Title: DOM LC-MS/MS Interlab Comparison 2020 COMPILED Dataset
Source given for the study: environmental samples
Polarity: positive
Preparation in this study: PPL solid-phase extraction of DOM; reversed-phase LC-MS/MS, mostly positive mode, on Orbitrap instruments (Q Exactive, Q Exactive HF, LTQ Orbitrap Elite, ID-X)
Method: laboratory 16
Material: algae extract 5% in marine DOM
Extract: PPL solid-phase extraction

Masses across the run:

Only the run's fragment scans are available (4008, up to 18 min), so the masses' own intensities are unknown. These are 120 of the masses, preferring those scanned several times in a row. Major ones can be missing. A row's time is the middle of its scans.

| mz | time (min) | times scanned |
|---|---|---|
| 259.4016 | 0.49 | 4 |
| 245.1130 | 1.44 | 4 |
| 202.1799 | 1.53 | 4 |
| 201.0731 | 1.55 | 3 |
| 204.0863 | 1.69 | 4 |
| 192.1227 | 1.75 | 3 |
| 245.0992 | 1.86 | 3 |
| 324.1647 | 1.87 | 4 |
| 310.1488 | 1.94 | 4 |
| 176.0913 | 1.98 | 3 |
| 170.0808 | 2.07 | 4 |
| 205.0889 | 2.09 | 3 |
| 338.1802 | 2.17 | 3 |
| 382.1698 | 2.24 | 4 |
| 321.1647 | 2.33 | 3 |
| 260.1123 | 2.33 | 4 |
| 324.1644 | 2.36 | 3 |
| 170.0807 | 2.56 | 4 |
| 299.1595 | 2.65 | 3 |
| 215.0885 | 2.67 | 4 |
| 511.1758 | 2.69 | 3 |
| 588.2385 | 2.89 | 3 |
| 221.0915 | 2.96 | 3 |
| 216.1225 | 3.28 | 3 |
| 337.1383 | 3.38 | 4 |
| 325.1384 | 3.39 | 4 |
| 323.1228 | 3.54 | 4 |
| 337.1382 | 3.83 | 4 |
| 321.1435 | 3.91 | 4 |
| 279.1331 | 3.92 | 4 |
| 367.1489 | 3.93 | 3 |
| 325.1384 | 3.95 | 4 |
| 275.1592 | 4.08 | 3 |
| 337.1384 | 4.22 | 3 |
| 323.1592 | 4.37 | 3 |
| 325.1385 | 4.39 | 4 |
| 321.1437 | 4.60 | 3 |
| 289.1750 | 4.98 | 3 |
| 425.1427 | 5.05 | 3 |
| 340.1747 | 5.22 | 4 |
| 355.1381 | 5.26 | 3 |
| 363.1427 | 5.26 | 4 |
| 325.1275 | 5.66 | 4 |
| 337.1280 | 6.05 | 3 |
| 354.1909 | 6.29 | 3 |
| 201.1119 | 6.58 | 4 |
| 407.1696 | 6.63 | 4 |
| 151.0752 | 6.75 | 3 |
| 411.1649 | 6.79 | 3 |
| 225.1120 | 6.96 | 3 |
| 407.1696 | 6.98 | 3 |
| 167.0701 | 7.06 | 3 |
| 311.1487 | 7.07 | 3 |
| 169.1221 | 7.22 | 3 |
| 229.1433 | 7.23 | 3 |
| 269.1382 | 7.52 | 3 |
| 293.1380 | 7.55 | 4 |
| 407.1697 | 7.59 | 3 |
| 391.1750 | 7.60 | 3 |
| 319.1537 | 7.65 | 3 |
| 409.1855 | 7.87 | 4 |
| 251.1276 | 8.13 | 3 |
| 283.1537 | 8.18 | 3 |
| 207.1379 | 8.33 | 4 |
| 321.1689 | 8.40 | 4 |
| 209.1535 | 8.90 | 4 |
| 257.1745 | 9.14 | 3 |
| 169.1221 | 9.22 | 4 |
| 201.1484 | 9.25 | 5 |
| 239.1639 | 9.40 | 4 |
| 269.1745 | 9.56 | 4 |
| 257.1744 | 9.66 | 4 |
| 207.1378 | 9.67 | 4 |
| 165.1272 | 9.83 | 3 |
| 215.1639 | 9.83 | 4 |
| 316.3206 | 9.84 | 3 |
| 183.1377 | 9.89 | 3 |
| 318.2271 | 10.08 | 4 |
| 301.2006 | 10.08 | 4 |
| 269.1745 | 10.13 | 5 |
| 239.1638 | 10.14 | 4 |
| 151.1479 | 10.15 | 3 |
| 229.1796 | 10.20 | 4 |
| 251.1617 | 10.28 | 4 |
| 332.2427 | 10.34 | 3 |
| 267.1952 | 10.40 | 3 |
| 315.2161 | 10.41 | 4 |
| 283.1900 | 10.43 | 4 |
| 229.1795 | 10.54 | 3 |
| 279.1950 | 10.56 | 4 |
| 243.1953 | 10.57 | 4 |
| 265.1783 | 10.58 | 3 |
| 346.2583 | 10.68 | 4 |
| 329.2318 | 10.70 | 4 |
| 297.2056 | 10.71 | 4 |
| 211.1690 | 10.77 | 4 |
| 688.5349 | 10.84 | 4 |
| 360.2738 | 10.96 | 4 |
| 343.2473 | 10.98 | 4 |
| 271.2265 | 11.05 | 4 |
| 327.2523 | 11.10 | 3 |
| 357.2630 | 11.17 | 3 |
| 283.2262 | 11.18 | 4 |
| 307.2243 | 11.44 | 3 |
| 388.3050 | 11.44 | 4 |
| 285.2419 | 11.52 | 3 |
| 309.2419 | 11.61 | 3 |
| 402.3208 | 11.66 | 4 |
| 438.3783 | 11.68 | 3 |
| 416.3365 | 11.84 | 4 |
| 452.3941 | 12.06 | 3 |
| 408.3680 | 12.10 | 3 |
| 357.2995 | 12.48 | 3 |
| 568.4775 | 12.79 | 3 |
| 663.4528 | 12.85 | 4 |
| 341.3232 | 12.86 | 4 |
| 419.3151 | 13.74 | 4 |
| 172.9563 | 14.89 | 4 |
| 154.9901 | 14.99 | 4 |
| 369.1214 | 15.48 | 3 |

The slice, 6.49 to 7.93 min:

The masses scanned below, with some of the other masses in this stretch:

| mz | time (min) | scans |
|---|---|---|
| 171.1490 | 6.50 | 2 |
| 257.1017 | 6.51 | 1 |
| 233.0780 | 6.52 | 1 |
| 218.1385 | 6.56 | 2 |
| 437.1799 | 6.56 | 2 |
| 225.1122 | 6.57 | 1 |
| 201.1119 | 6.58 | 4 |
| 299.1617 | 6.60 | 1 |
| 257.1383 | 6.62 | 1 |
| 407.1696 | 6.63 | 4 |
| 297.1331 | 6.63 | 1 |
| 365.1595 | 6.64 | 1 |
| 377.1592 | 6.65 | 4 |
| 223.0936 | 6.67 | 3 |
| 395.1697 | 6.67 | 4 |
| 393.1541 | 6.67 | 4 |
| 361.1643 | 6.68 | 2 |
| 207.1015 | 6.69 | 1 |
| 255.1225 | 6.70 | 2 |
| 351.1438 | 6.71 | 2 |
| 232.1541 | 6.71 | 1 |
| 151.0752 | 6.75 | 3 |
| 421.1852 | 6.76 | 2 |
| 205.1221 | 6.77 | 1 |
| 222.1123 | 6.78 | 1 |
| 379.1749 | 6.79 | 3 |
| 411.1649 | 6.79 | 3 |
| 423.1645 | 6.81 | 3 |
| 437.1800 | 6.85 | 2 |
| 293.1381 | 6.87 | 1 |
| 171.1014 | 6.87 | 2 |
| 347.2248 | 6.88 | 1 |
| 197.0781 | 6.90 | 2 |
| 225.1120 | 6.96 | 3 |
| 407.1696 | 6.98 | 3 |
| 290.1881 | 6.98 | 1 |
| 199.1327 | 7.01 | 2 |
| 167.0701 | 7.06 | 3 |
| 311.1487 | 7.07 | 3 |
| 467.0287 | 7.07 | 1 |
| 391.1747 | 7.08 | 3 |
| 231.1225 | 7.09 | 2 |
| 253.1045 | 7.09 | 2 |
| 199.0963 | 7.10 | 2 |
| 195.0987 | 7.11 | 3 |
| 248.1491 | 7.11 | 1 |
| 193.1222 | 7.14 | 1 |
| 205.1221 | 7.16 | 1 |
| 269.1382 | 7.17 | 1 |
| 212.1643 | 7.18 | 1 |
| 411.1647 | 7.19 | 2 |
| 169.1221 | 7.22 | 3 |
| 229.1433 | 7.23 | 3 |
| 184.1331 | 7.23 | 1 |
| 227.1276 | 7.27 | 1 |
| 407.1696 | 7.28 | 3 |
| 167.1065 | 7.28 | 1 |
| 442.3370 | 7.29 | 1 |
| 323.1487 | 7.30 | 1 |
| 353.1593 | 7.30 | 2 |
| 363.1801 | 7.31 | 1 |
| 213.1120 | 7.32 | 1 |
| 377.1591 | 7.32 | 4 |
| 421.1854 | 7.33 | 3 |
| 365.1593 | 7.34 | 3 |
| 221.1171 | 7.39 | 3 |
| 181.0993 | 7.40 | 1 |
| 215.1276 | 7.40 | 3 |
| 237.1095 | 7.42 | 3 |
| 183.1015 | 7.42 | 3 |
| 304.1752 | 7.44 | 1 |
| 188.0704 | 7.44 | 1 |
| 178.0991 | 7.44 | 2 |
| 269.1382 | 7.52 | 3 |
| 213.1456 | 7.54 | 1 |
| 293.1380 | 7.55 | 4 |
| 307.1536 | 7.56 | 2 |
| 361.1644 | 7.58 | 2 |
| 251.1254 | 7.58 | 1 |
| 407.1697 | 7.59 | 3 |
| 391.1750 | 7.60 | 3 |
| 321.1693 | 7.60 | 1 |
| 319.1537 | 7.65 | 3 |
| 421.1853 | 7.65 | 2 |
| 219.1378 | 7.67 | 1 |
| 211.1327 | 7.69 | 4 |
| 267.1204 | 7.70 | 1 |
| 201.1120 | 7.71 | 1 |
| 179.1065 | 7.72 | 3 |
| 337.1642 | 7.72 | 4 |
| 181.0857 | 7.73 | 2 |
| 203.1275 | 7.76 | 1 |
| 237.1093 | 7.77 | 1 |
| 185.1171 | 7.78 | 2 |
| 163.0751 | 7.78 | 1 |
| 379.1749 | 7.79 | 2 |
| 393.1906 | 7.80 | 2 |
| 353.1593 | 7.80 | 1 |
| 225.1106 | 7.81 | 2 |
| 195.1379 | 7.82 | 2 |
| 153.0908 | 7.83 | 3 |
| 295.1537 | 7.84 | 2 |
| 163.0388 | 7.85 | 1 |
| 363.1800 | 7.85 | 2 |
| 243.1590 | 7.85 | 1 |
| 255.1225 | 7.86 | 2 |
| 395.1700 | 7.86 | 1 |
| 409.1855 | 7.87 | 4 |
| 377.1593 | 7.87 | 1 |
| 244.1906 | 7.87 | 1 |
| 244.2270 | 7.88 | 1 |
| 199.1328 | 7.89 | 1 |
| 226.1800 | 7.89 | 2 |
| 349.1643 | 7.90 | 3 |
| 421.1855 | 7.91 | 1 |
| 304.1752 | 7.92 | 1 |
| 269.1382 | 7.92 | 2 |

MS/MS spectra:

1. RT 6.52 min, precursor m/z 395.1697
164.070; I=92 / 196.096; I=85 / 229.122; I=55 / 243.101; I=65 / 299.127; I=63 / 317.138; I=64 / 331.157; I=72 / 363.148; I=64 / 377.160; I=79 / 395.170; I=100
Best ion formula, uncertain: C20H27O8+.
Assigned peaks:
395.170 C20H27O8+ (precursor)
377.160 C20H25O7+ (loss of H2O)
317.138 C18H21O5+ (loss of C2H6O3)
299.127 C18H19O4+
243.101 C15H15O3+
229.122 C15H17O2+

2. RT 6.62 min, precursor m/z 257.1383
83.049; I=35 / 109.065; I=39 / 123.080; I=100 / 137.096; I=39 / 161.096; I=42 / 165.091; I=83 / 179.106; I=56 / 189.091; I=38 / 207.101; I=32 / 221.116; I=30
Ion C13H21O5+, likely [M+H]+ of C13H20O5; structure open.
Assigned peaks:
221.116 C13H17O3+ (loss of 2 H2O)
207.101 C12H15O3+
189.091 C12H13O2+
179.106 C11H15O2+ (loss of C2H6O3)
165.091 C10H13O2+ (loss of C3H8O3)
161.096 C11H13O+
137.096 C9H13O+
123.080 C8H11O+
109.065 C7H9O+
83.049 C5H7O+

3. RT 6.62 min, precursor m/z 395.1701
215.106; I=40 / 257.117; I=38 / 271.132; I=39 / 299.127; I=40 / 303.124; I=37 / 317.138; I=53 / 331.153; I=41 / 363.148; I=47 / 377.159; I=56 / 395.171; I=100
Ion C20H27O8+, likely [M+H]+ of C20H26O8; structure open.
Assigned peaks:
395.171 C20H27O8+ (precursor)
377.159 C20H25O7+ (loss of H2O)
331.153 C19H23O5+ (loss of CH2O2 + H2O)
317.138 C18H21O5+ (loss of C2H6O3)
299.127 C18H19O4+
271.132 C17H19O3+
257.117 C16H17O3+
215.106 C14H15O2+

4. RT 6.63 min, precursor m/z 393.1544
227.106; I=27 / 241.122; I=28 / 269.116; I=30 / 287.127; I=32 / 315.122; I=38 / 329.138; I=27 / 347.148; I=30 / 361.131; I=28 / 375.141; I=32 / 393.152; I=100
Ion C20H25O8+, likely [M+H]+ of C20H24O8; structure open.
Assigned peaks:
393.152 C20H25O8+ (precursor)
347.148 C19H23O6+ (loss of CH2O2)
329.138 C19H21O5+ (loss of CH2O2 + H2O)
315.122 C18H19O5+ (loss of C2H6O3)
287.127 C17H19O4+
269.116 C17H17O3+
241.122 C16H17O2+
227.106 C15H15O2+

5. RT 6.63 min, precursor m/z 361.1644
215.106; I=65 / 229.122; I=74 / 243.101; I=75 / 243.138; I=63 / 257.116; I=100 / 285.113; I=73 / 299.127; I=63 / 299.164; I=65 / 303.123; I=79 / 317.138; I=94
Best ion formula, uncertain: C20H25O6+. Possibly formed in the source.
Assigned peaks:
317.138 C18H21O5+ (loss of C2H4O)
303.123 C17H19O5+ (loss of C3H6O)
299.164 C19H23O3+ (loss of CH2O3)
299.127 C18H19O4+ (loss of C2H6O2)
257.116 C16H17O3+
243.138 C16H19O2+
243.101 C15H15O3+
229.122 C15H17O2+
215.106 C14H15O2+

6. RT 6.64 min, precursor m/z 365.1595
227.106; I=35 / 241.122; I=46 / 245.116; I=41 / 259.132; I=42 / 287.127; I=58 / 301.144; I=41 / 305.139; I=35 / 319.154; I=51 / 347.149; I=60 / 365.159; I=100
Ion C19H25O7+, likely [M+H]+ of C19H24O7; structure open.
Assigned peaks:
365.159 C19H25O7+ (precursor)
347.149 C19H23O6+ (loss of H2O)
319.154 C18H23O5+ (loss of CH2O2)
301.144 C18H21O4+ (loss of CH2O2 + H2O)
287.127 C17H19O4+ (loss of C2H6O3)
259.132 C16H19O3+
245.116 C15H17O3+
241.122 C16H17O2+
227.106 C15H15O2+

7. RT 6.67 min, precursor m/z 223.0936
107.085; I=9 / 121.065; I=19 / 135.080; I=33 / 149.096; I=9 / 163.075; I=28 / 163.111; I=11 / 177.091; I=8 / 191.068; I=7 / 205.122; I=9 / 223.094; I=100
Ion C10H16NaO4+, likely [M+Na]+ of C10H16O4; structure open.
Structure candidates for C10H16O4 [M+Na]+, most likely first:
0.10 Camphoric acid, CC1(C(=O)O)CCC(C(=O)O)C1(C)C
0.90 none of these
Assigned peaks:
223.094 C10H16NaO4+ (precursor)
191.068 C9H12NaO3+ (loss of CH4O)
163.075 C10H11O2+
149.096 C10H13O+
135.080 C9H11O+
121.065 C8H9O+
107.085 C8H11+

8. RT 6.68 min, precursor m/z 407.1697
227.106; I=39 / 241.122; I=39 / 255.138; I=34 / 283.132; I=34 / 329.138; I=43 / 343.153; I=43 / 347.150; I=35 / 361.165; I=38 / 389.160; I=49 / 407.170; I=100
Ion formula C21H27O8+; adduct and structure open.
Assigned peaks:
407.170 C21H27O8+ (precursor)
361.165 C20H25O6+ (loss of CH2O2)
343.153 C20H23O5+ (loss of CH2O2 + H2O)
329.138 C19H21O5+ (loss of C2H6O3)
283.132 C18H19O3+
255.138 C17H19O2+
241.122 C16H17O2+
227.106 C15H15O2+

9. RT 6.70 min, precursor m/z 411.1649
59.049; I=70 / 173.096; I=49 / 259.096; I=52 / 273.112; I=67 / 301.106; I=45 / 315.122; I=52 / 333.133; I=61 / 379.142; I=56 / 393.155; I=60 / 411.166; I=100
Best ion formula, uncertain: C20H27O9+.
Assigned peaks:
411.166 C20H27O9+ (precursor)
333.133 C18H21O6+ (loss of C2H6O3)
315.122 C18H19O5+
301.106 C17H17O5+
273.112 C16H17O4+
259.096 C15H15O4+
173.096 C12H13O+
59.049 C3H7O+

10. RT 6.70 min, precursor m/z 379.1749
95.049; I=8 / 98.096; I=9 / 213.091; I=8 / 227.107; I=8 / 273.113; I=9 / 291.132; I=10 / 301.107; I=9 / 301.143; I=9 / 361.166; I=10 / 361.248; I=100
Ion C20H27O7+, likely [M+H]+ of C20H26O7; structure open.

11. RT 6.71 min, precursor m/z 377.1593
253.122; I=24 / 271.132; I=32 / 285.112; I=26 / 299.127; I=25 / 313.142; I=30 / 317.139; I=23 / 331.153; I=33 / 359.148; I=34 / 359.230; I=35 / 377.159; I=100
Ion formula C20H25O7+; adduct and structure open.
Assigned peaks:
377.159 C20H25O7+ (precursor)
359.148 C20H23O6+ (loss of H2O)
331.153 C19H23O5+ (loss of CH2O2)
313.142 C19H21O4+ (loss of CH2O2 + H2O)
299.127 C18H19O4+ (loss of C2H6O3)
285.112 C17H17O4+ (loss of C3H8O3)
271.132 C17H19O3+
253.122 C17H17O2+

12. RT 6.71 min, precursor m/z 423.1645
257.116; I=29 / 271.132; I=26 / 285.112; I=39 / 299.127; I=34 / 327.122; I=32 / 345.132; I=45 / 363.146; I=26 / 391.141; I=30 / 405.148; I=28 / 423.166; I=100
Ion C21H27O9+, likely [M+H]+ of C21H26O9; structure open.
Assigned peaks:
423.166 C21H27O9+ (precursor)
345.132 C19H21O6+ (loss of C2H6O3)
327.122 C19H19O5+
299.127 C18H19O4+
285.112 C17H17O4+
271.132 C17H19O3+
257.116 C16H17O3+

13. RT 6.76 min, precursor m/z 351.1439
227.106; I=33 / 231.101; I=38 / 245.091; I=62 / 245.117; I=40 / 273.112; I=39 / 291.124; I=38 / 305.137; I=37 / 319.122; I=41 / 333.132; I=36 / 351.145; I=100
Ion C18H23O7+, likely [M+H]+ of C18H22O7; structure open.
Assigned peaks:
351.145 C18H23O7+ (precursor)
333.132 C18H21O6+ (loss of H2O)
305.137 C17H21O5+ (loss of CH2O2)
273.112 C16H17O4+ (loss of C2H6O3)
245.117 C15H17O3+
231.101 C14H15O3+
227.106 C15H15O2+

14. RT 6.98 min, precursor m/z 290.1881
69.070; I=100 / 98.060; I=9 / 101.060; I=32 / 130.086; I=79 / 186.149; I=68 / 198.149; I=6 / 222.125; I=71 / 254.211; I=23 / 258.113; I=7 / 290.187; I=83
Precursor loses HCl to 254.211, C5H8 to 222.125. Low-mass fragments fit 130.086 C6H12NO2+, 101.060 C5H9O2+, 98.060 C5H8NO+, 69.070 C5H9+. Formula candidates: C14H29NO3P+ 0.12.

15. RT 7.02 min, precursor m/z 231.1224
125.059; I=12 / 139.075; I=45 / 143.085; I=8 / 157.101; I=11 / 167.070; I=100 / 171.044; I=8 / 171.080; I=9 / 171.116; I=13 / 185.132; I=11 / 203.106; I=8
Ion C11H19O5+, likely [M+H]+ of C11H18O5; structure open. This scan alone may not settle the call.
Structure candidates for C11H18O5 [M+H]+, most likely first:
0.16 dimethyl 4-oxononanedioate, COC(=O)CCCCC(=O)CCC(=O)OC
0.84 none of these
Assigned peaks:
167.070 C9H11O3+
139.075 C8H11O2+ (loss of C3H8O3)
125.059 C7H9O2+

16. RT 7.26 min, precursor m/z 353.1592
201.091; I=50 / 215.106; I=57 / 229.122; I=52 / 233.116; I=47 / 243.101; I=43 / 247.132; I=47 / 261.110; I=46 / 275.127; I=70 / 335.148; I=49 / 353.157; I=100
Ion C18H25O7+, likely [M+H]+ of C18H24O7; structure open.
Assigned peaks:
353.157 C18H25O7+ (precursor)
335.148 C18H23O6+ (loss of H2O)
275.127 C16H19O4+ (loss of C2H6O3)
247.132 C15H19O3+
243.101 C15H15O3+
233.116 C14H17O3+
229.122 C15H17O2+
215.106 C14H15O2+
201.091 C13H13O2+

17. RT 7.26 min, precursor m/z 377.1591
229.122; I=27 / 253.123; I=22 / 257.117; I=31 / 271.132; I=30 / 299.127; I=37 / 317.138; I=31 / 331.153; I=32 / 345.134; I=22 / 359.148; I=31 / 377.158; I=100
Ion formula C20H25O7+; adduct and structure open.
Assigned peaks:
377.158 C20H25O7+ (precursor)
359.148 C20H23O6+ (loss of H2O)
331.153 C19H23O5+ (loss of CH2O2)
317.138 C18H21O5+ (loss of C2H4O2)
299.127 C18H19O4+ (loss of C2H6O3)
271.132 C17H19O3+
257.117 C16H17O3+
229.122 C15H17O2+

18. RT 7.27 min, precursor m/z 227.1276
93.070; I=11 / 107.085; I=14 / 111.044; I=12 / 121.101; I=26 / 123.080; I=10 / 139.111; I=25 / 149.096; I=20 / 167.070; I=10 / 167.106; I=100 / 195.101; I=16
Ion formula C12H19O4+; adduct and structure open. Possibly formed in the source.
Assigned peaks:
195.101 C11H15O3+ (loss of CH4O)
167.106 C10H15O2+ (loss of C2H4O2)
167.070 C9H11O3+ (loss of C3H8O)
149.096 C10H13O+ (loss of C2H6O3)
139.111 C9H15O+ (loss of C3H4O3)
123.080 C8H11O+
121.101 C9H13+
111.044 C6H7O2+
107.085 C8H11+
93.070 C7H9+

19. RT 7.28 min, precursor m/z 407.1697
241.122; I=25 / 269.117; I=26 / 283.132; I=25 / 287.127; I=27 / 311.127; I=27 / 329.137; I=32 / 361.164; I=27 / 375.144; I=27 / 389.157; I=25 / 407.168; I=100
Ion C21H27O8+, likely [M+H]+ of C21H26O8; structure open.
Structure candidates for C21H26O8 [M+H]+, most likely first:
0.19 Ailantinol A, COC(=O)C(C)C1CC(=O)OC2CC3C(C)=CC(=O)C(O)C3(C)C3C(=O)OCC213
0.04 COC(=O)CC1C(C)C(=O)OC2CC3C(C)=CC(=O)C(O)C3(C)C3C(=O)OCC213
0.77 none of these
Assigned peaks:
407.168 C21H27O8+ (precursor)
361.164 C20H25O6+ (loss of CH2O2)
329.137 C19H21O5+ (loss of C2H6O3)
311.127 C19H19O4+
287.127 C17H19O4+
283.132 C18H19O3+
269.117 C17H17O3+
241.122 C16H17O2+

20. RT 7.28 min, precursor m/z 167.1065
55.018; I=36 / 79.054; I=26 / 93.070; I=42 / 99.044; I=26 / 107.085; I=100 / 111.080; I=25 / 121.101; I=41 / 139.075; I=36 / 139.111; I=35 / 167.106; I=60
Ion formula C10H15O2+; adduct and structure open.
Assigned peaks:
167.106 C10H15O2+ (precursor)
139.111 C9H15O+ (loss of CO)
139.075 C8H11O2+ (loss of C2H4)
121.101 C9H13+ (loss of CH2O2)
111.080 C7H11O+ (loss of C3H4O)
107.085 C8H11+ (loss of C2H4O2)
99.044 C5H7O2+ (loss of C5H8)
93.070 C7H9+ (loss of C3H6O2)
79.054 C6H7+ (loss of C4H8O2)
55.018 C3H3O+

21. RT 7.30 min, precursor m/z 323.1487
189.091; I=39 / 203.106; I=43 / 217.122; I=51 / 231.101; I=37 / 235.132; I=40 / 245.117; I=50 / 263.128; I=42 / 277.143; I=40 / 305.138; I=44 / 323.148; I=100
Ion C17H23O6+, likely [M+H]+ of C17H22O6; structure open.
Assigned peaks:
323.148 C17H23O6+ (precursor)
305.138 C17H21O5+ (loss of H2O)
277.143 C16H21O4+ (loss of CH2O2)
263.128 C15H19O4+ (loss of C2H4O2)
245.117 C15H17O3+ (loss of C2H6O3)
235.132 C14H19O3+ (loss of C3H4O3)
231.101 C14H15O3+ (loss of C3H8O3)
217.122 C14H17O2+
203.106 C13H15O2+
189.091 C12H13O2+

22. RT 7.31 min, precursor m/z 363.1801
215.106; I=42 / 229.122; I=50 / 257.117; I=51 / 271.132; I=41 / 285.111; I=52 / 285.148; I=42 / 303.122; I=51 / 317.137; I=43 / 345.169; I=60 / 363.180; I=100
Ion formula C20H27O6+; adduct and structure open.
Assigned peaks:
363.180 C20H27O6+ (precursor)
345.169 C20H25O5+ (loss of H2O)
317.137 C18H21O5+ (loss of C2H6O)
303.122 C17H19O5+ (loss of C3H8O)
285.148 C18H21O3+ (loss of C2H6O3)
285.111 C17H17O4+
271.132 C17H19O3+ (loss of C3H8O3)
257.117 C16H17O3+
229.122 C15H17O2+
215.106 C14H15O2+

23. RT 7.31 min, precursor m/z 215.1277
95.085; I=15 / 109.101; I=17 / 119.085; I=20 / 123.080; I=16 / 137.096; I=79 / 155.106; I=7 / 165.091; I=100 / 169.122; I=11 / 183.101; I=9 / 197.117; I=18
Ion formula C11H19O4+; adduct and structure open.
Assigned peaks:
197.117 C11H17O3+ (loss of H2O)
183.101 C10H15O3+ (loss of CH4O)
169.122 C10H17O2+ (loss of CH2O2)
165.091 C10H13O2+
155.106 C9H15O2+ (loss of C2H4O2)
137.096 C9H13O+ (loss of C2H6O3)
123.080 C8H11O+ (loss of C3H8O3)
119.085 C9H11+
109.101 C8H13+
95.085 C7H11+

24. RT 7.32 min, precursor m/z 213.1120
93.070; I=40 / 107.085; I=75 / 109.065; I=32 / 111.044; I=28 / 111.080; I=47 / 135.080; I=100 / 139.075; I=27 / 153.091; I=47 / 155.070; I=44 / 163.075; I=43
Ion formula C11H17O4+; adduct and structure open.
Assigned peaks:
163.075 C10H11O2+
155.070 C8H11O3+ (loss of C3H6O)
153.091 C9H13O2+ (loss of C2H4O2)
139.075 C8H11O2+ (loss of C3H6O2)
135.080 C9H11O+ (loss of C2H6O3)
111.080 C7H11O+
111.044 C6H7O2+
109.065 C7H9O+
107.085 C8H11+
93.070 C7H9+

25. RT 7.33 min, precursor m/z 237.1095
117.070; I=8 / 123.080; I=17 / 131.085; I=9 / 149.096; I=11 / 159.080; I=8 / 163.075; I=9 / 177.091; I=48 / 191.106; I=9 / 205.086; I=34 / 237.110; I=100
Ion C11H18NaO4+, likely [M+Na]+ of C11H18O4; structure open. This ion alone may not settle the call.
Assigned peaks:
237.110 C11H18NaO4+ (precursor)
177.091 C11H13O2+
163.075 C10H11O2+
159.080 C11H11O+
149.096 C10H13O+
131.085 C10H11+
123.080 C8H11O+
117.070 C9H9+

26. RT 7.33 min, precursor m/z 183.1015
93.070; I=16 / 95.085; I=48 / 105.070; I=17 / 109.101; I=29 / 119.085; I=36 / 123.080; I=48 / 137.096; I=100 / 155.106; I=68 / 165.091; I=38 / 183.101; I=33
Ion formula C10H15O3+; adduct and structure open.
Assigned peaks:
183.101 C10H15O3+ (precursor)
165.091 C10H13O2+ (loss of H2O)
155.106 C9H15O2+ (loss of CO)
137.096 C9H13O+ (loss of CH2O2)
123.080 C8H11O+ (loss of C2H4O2)
119.085 C9H11+ (loss of CH2O2 + H2O)
109.101 C8H13+ (loss of C2H2O3)
105.070 C8H9+ (loss of C2H6O3)
95.085 C7H11+ (loss of C3H4O3)
93.070 C7H9+ (loss of C3H6O3)

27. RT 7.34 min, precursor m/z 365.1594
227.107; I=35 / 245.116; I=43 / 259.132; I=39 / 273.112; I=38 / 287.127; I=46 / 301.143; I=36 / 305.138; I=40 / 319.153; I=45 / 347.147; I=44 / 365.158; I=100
Ion formula C19H25O7+; adduct and structure open.
Assigned peaks:
365.158 C19H25O7+ (precursor)
347.147 C19H23O6+ (loss of H2O)
319.153 C18H23O5+ (loss of CH2O2)
305.138 C17H21O5+ (loss of C2H4O2)
301.143 C18H21O4+ (loss of CH2O2 + H2O)
287.127 C17H19O4+ (loss of C2H6O3)
273.112 C16H17O4+ (loss of C3H8O3)
259.132 C16H19O3+
245.116 C15H17O3+
227.107 C15H15O2+

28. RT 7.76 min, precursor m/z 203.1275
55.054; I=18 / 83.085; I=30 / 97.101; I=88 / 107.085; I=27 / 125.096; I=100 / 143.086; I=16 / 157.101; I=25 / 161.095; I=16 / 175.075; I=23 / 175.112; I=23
[M+H]+ of C10H18O4; best candidate, uncertain: COC(=O)CCCCCCCC(=O)O.
Structure candidates for C10H18O4 [M+H]+, most likely first:
0.60 COC(=O)CCCCCCCC(=O)O
0.09 Sebacic acid, O=C(O)CCCCCCCCC(=O)O
0.31 none of these
Assigned peaks:
125.096 C8H13O+ (loss of C2H6O3)
107.085 C8H11+
97.101 C7H13+
83.085 C6H11+
55.054 C4H7+

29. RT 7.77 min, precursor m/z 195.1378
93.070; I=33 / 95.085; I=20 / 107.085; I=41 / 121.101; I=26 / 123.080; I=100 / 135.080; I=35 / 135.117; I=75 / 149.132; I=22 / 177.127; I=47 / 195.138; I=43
Ion formula C12H19O2+; adduct and structure open.
Assigned peaks:
195.138 C12H19O2+ (precursor)
177.127 C12H17O+ (loss of H2O)
149.132 C11H17+ (loss of CH2O2)
135.117 C10H15+ (loss of C2H4O2)
135.080 C9H11O+ (loss of C3H8O)
123.080 C8H11O+ (loss of C4H8O)
121.101 C9H13+ (loss of C3H6O2)
107.085 C8H11+ (loss of C4H8O2)
95.085 C7H11+
93.070 C7H9+

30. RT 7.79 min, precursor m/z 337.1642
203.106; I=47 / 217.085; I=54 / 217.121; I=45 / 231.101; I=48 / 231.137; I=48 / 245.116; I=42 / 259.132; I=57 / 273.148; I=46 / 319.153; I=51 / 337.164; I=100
Ion C18H25O6+, likely [M+H]+ of C18H24O6; structure open.
Assigned peaks:
337.164 C18H25O6+ (precursor)
319.153 C18H23O5+ (loss of H2O)
273.148 C17H21O3+ (loss of CH2O2 + H2O)
259.132 C16H19O3+ (loss of C2H6O3)
245.116 C15H17O3+ (loss of C3H8O3)
231.137 C15H19O2+
231.101 C14H15O3+
217.121 C14H17O2+
217.085 C13H13O3+
203.106 C13H15O2+

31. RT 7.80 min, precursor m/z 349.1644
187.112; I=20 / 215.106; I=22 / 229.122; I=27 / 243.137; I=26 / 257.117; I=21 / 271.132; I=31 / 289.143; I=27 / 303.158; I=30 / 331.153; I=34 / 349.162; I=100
Ion formula C19H25O6+; adduct and structure open.
Assigned peaks:
349.162 C19H25O6+ (precursor)
331.153 C19H23O5+ (loss of H2O)
303.158 C18H23O4+ (loss of CH2O2)
289.143 C17H21O4+ (loss of C2H4O2)
271.132 C17H19O3+ (loss of C2H6O3)
257.117 C16H17O3+ (loss of C3H8O3)
243.137 C16H19O2+
229.122 C15H17O2+
215.106 C14H15O2+
187.112 C13H15O+

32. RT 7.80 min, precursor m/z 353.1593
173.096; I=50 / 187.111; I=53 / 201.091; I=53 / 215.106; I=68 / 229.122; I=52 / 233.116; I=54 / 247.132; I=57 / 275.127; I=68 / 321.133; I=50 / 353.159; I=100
Ion C18H25O7+, likely [M+H]+ of C18H24O7; structure open.
Assigned peaks:
353.159 C18H25O7+ (precursor)
321.133 C17H21O6+ (loss of CH4O)
275.127 C16H19O4+ (loss of C2H6O3)
247.132 C15H19O3+
233.116 C14H17O3+
229.122 C15H17O2+
215.106 C14H15O2+
201.091 C13H13O2+
187.111 C13H15O+
173.096 C12H13O+

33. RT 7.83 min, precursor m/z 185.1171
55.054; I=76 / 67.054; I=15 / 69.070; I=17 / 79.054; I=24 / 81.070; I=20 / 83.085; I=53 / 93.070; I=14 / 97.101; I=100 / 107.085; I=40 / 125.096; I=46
Comes out with scan 28, and together they fit one molecule, C10H18O4, as [M+H]+ there and [M+H-H2O]+ here. That would make the ion C10H17O3+.
Assigned peaks:
125.096 C8H13O+ (loss of C2H4O2)
107.085 C8H11+ (loss of C2H6O3)
97.101 C7H13+ (loss of C3H4O3)
93.070 C7H9+ (loss of C3H8O3)
83.085 C6H11+
81.070 C6H9+
79.054 C6H7+
69.070 C5H9+
67.054 C5H7+
55.054 C4H7+

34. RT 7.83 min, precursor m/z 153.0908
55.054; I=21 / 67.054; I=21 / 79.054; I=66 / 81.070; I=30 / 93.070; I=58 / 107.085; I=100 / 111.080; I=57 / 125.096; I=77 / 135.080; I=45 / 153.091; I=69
Ion formula C9H13O2+; adduct and structure open.
Assigned peaks:
153.091 C9H13O2+ (precursor)
135.080 C9H11O+ (loss of H2O)
125.096 C8H13O+ (loss of CO)
111.080 C7H11O+ (loss of C2H2O)
107.085 C8H11+ (loss of CH2O2)
93.070 C7H9+ (loss of C2H4O2)
81.070 C6H9+ (loss of C3H4O2)
79.054 C6H7+ (loss of C3H6O2)
67.054 C5H7+ (loss of C4H6O2)
55.054 C4H7+ (loss of C5H6O2)

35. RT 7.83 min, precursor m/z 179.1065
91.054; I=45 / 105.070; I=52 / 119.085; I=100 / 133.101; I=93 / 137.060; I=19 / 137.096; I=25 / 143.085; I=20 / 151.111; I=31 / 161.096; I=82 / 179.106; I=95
Ion formula C11H15O2+; adduct and structure open.
Assigned peaks:
179.106 C11H15O2+ (precursor)
161.096 C11H13O+ (loss of H2O)
151.111 C10H15O+ (loss of CO)
143.085 C11H11+ (loss of 2 H2O)
137.096 C9H13O+ (loss of C2H2O)
137.060 C8H9O2+ (loss of C3H6)
133.101 C10H13+ (loss of CH2O2)
119.085 C9H11+ (loss of C2H4O2)
105.070 C8H9+ (loss of C3H6O2)
91.054 C7H7+ (loss of C4H8O2)

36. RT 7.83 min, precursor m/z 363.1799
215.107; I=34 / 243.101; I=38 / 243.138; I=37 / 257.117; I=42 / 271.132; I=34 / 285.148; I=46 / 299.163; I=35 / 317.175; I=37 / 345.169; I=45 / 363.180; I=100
Ion C20H27O6+, likely [M+H]+ of C20H26O6; structure open.
Assigned peaks:
363.180 C20H27O6+ (precursor)
345.169 C20H25O5+ (loss of H2O)
317.175 C19H25O4+ (loss of CH2O2)
299.163 C19H23O3+ (loss of CH2O2 + H2O)
285.148 C18H21O3+ (loss of C2H6O3)
271.132 C17H19O3+ (loss of C3H8O3)
257.117 C16H17O3+
243.138 C16H19O2+
243.101 C15H15O3+
215.107 C14H15O2+

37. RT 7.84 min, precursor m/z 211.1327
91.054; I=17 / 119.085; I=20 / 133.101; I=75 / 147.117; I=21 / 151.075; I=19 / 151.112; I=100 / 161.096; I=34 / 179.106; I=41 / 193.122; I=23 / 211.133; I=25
Ion formula C12H19O3+; adduct and structure open.
Assigned peaks:
211.133 C12H19O3+ (precursor)
193.122 C12H17O2+ (loss of H2O)
179.106 C11H15O2+ (loss of CH4O)
161.096 C11H13O+
151.112 C10H15O+ (loss of C2H4O2)
151.075 C9H11O2+ (loss of C3H8O)
147.117 C11H15+ (loss of CH2O2 + H2O)
133.101 C10H13+ (loss of C2H6O3)
119.085 C9H11+ (loss of C3H8O3)
91.054 C7H7+

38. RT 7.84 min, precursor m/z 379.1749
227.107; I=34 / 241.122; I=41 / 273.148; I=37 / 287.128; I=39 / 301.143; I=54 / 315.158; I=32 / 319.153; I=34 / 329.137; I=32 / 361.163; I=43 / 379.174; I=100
Ion C20H27O7+, likely [M+H]+ of C20H26O7; structure open.
Assigned peaks:
379.174 C20H27O7+ (precursor)
361.163 C20H25O6+ (loss of H2O)
329.137 C19H21O5+
319.153 C18H23O5+ (loss of C2H4O2)
315.158 C19H23O4+ (loss of CH2O2 + H2O)
301.143 C18H21O4+ (loss of C2H6O3)
287.128 C17H19O4+ (loss of C3H8O3)
273.148 C17H21O3+
241.122 C16H17O2+
227.107 C15H15O2+

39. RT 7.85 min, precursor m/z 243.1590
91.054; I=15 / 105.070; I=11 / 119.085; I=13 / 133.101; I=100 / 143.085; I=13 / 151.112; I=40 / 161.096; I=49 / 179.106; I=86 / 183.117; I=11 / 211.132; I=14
Ion C13H23O4+, likely [M+H]+ of C13H22O4; structure open.
Structure candidates for C13H22O4 [M+H]+, most likely first:
0.26 dimethyl undec-3-enedioate, COC(=O)CC=CCCCCCCC(=O)OC
0.05 dimethyl 5-methylidenedecanedioate, C=C(CCCCC(=O)OC)CCCC(=O)OC
0.69 none of these
Assigned peaks:
211.132 C12H19O3+ (loss of CH4O)
179.106 C11H15O2+
161.096 C11H13O+
151.112 C10H15O+ (loss of C3H8O3)
143.085 C11H11+
133.101 C10H13+
119.085 C9H11+
105.070 C8H9+
91.054 C7H7+

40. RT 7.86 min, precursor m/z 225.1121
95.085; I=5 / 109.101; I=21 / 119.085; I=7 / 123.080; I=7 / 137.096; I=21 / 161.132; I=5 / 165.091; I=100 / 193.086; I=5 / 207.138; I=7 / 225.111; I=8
Ion C12H17O4+, likely [M+H]+ of C12H16O4; structure open.
Structure candidates for C12H16O4 [M+H]+, most likely first:
0.25 COC(=O)C12CCC(C)(C(=O)C1=O)C2(C)C
0.25 CC(=O)OC1CC2C(=O)C(=O)C1(C)C2(C)C
0.12 methyl 5-methyl-2,6-dioxobicyclo[3.3.1]nonane-1-carboxylate, COC(=O)C12CCC(=O)C(C)(CCC1=O)C2
0.09 C=C(C)C1(C(=O)OC)CCC(=O)C(C)C1=O
0.29 none of these
Assigned peaks:
225.111 C12H17O4+ (precursor)
193.086 C11H13O3+ (loss of CH4O)
165.091 C10H13O2+ (loss of C2H4O2)
137.096 C9H13O+ (loss of C3H4O3)
123.080 C8H11O+
119.085 C9H11+
109.101 C8H13+
95.085 C7H11+

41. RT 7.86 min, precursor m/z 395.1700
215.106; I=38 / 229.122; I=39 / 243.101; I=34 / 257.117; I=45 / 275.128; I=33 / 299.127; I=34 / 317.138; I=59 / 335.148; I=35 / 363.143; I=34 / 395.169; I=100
Ion C20H27O8+, likely [M+H]+ of C20H26O8; structure open.
Assigned peaks:
395.169 C20H27O8+ (precursor)
363.143 C19H23O7+ (loss of CH4O)
335.148 C18H23O6+ (loss of C2H4O2)
317.138 C18H21O5+ (loss of C2H6O3)
299.127 C18H19O4+
275.128 C16H19O4+
257.117 C16H17O3+
243.101 C15H15O3+
229.122 C15H17O2+
215.106 C14H15O2+

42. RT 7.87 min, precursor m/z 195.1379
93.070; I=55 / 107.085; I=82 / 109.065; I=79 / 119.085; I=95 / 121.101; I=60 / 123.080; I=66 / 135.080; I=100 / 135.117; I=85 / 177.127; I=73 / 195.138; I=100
Ion formula C12H19O2+; adduct and structure open.
Assigned peaks:
195.138 C12H19O2+ (precursor)
177.127 C12H17O+ (loss of H2O)
135.117 C10H15+ (loss of C2H4O2)
135.080 C9H11O+ (loss of C3H8O)
123.080 C8H11O+ (loss of C4H8O)
121.101 C9H13+ (loss of C3H6O2)
119.085 C9H11+ (loss of C3H8O2)
109.065 C7H9O+ (loss of C5H10O)
107.085 C8H11+ (loss of C4H8O2)
93.070 C7H9+

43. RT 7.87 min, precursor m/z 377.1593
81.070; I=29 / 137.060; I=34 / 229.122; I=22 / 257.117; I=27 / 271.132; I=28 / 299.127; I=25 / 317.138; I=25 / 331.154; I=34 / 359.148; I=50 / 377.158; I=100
Ion formula C20H25O7+; adduct and structure open.
Assigned peaks:
377.158 C20H25O7+ (precursor)
359.148 C20H23O6+ (loss of H2O)
331.154 C19H23O5+ (loss of CH2O2)
317.138 C18H21O5+ (loss of C2H4O2)
299.127 C18H19O4+ (loss of C2H6O3)
271.132 C17H19O3+
257.117 C16H17O3+
229.122 C15H17O2+
137.060 C8H9O2+
81.070 C6H9+

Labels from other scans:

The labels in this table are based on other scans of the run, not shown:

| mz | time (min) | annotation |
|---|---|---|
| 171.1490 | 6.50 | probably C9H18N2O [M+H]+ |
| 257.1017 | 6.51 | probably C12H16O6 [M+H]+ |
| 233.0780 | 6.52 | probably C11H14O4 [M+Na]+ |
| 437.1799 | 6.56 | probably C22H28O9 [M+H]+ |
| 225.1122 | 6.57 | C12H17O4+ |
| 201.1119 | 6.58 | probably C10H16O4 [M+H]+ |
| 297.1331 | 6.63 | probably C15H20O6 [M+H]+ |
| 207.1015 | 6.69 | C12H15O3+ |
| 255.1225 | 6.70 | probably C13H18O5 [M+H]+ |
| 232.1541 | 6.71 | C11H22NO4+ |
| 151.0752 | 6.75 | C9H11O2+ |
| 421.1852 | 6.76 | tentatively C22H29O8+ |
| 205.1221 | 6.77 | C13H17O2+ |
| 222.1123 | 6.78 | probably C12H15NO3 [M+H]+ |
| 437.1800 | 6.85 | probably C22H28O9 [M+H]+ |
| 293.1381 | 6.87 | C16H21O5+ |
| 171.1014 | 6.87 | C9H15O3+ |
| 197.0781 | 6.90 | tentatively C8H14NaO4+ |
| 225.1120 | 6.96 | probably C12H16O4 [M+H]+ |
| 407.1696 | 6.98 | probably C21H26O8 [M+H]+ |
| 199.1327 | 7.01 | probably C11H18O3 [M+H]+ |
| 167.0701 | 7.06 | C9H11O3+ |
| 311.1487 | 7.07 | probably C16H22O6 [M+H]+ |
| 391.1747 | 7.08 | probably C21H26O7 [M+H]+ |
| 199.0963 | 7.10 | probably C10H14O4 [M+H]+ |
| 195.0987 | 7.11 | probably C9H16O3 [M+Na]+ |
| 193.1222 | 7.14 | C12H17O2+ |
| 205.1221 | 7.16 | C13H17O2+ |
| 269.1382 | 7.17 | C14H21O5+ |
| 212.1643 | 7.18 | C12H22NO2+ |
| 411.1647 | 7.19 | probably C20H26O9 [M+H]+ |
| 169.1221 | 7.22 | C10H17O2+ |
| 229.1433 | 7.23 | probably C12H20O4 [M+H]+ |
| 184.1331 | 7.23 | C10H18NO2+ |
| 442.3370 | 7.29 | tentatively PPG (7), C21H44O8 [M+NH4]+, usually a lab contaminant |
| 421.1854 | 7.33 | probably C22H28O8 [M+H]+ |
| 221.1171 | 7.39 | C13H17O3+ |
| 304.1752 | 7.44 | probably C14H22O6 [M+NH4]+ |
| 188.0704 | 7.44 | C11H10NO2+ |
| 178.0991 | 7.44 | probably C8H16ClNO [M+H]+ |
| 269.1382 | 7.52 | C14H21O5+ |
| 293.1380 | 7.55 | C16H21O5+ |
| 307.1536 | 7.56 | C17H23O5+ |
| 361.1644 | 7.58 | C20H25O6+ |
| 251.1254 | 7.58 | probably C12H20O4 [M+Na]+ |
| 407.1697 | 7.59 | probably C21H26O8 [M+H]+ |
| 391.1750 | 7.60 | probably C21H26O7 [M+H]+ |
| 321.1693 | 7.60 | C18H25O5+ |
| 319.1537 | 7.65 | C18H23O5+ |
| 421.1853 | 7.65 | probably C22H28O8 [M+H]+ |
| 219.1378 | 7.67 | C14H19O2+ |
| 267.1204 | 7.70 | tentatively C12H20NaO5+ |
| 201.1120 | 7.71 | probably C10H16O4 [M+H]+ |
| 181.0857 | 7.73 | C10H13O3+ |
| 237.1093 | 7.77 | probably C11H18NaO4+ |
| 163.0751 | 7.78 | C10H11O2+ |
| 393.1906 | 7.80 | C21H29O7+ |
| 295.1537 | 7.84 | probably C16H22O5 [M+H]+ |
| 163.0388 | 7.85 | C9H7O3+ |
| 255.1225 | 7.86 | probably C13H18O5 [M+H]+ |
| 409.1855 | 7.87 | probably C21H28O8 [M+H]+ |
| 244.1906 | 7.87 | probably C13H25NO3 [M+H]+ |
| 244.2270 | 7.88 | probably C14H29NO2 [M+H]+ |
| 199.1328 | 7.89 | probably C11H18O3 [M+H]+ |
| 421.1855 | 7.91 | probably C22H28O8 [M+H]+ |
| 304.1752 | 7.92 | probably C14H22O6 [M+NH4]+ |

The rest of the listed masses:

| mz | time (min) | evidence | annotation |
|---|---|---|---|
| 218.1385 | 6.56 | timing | probably [M+NH4]+ of the molecule that gives 201.1119 (C10H16O4) |
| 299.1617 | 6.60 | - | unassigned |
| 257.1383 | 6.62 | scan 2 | probably C13H20O5 [M+H]+ |
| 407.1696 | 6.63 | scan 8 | C21H27O8+ |
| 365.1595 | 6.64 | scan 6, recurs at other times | probably C19H24O7 [M+H]+ (perhaps background, or a peak's tail) |
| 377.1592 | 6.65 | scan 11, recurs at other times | C20H25O7+ (perhaps background, or a peak's tail) |
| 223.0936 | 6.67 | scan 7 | probably C10H16O4 [M+Na]+ |
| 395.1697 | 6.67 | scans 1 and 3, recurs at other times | probably C20H26O8 [M+H]+ (perhaps background, or a peak's tail) |
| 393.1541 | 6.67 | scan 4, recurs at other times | probably C20H24O8 [M+H]+ (perhaps background, or a peak's tail) |
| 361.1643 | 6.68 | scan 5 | tentatively C20H25O6+ |
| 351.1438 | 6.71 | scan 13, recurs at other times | probably C18H22O7 [M+H]+ (perhaps background, or a peak's tail) |
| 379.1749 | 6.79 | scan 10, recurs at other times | probably C20H26O7 [M+H]+ (perhaps background, or a peak's tail) |
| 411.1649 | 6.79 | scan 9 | tentatively C20H27O9+ |
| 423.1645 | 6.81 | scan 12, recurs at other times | probably C21H26O9 [M+H]+ (perhaps background, or a peak's tail) |
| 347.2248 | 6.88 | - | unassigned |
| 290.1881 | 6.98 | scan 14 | unassigned |
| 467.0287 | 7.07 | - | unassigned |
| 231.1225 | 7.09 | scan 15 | probably C11H18O5 [M+H]+ |
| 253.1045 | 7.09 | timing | probably [M+Na]+ of the molecule that gives 231.1225 (C11H18O5) |
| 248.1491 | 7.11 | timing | probably [M+NH4]+ of the molecule that gives 231.1225 (C11H18O5) |
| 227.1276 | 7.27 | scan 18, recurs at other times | C12H19O4+ (perhaps background, or a peak's tail) |
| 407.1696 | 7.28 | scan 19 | probably C21H26O8 [M+H]+ |
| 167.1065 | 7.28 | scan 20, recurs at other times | C10H15O2+ (perhaps background, or a peak's tail) |
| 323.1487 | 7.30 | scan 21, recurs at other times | probably C17H22O6 [M+H]+ (perhaps background, or a peak's tail) |
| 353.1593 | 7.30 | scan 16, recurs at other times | probably C18H24O7 [M+H]+ (perhaps background, or a peak's tail) |
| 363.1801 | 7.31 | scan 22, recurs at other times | C20H27O6+ (perhaps background, or a peak's tail) |
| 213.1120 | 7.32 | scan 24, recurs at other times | C11H17O4+ (perhaps background, or a peak's tail) |
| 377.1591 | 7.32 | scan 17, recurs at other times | C20H25O7+ (perhaps background, or a peak's tail) |
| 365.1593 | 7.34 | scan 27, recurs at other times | C19H25O7+ (perhaps background, or a peak's tail) |
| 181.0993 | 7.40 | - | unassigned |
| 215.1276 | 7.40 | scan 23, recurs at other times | C11H19O4+ (perhaps background, or a peak's tail) |
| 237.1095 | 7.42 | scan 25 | probably C11H18O4 [M+Na]+ |
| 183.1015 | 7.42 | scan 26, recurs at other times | C10H15O3+ (perhaps background, or a peak's tail) |
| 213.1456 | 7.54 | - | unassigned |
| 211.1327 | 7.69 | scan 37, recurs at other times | C12H19O3+ (perhaps background, or a peak's tail) |
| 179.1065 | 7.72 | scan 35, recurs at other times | C11H15O2+ (perhaps background, or a peak's tail) |
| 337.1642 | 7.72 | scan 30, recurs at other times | probably C18H24O6 [M+H]+ (perhaps background, or a peak's tail) |
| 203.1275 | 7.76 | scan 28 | tentatively COC(=O)CCCCCCCC(=O)O, C10H18O4 [M+H]+ |
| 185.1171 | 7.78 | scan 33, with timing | probably [M+H-H2O]+ of the molecule that gives 203.1275 (tentatively COC(=O)CCCCCCCC(=O)O) |
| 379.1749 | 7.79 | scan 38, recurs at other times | probably C20H26O7 [M+H]+ (perhaps background, or a peak's tail) |
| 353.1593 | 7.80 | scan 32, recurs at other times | probably C18H24O7 [M+H]+ (perhaps background, or a peak's tail) |
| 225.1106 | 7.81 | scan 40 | probably C12H16O4 [M+H]+ |
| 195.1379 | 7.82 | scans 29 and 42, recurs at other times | C12H19O2+ (perhaps background, or a peak's tail) |
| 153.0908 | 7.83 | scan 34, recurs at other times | C9H13O2+ (perhaps background, or a peak's tail) |
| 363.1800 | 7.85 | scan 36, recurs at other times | probably C20H26O6 [M+H]+ (perhaps background, or a peak's tail) |
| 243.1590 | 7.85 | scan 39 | probably C13H22O4 [M+H]+ |
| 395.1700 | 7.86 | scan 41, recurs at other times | probably C20H26O8 [M+H]+ (perhaps background, or a peak's tail) |
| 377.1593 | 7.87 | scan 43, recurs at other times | C20H25O7+ (perhaps background, or a peak's tail) |
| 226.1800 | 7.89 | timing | probably [M+H-H2O]+ of the molecule that gives 244.1906 (C13H25NO3) |
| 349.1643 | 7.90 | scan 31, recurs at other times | C19H25O6+ (perhaps background, or a peak's tail) |
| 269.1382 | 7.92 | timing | probably [M+H-H2O]+ of the molecule that gives 304.1752 (C14H22O6) |

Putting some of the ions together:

- At 6.58 min, 2 masses probably come from one molecule, C10H16O4: 201.1119 [M+H]+ and 218.1385 [M+NH4]+.
- At 7.09 min, 3 masses probably come from one molecule, C11H18O5: 231.1225 [M+H]+, 253.1045 [M+Na]+ and 248.1491 [M+NH4]+.
- At 7.76 min, 2 masses probably come from one molecule, tentatively COC(=O)CCCCCCCC(=O)O (C10H18O4): 203.1275 [M+H]+ and 185.1171 [M+H-H2O]+.
- At 7.87 min, 2 masses probably come from one molecule, C13H25NO3: 244.1906 [M+H]+ and 226.1800 [M+H-H2O]+.
- At 7.92 min, 2 masses probably come from one molecule, C14H22O6: 304.1752 [M+NH4]+ and 269.1382 [M+H-H2O]+.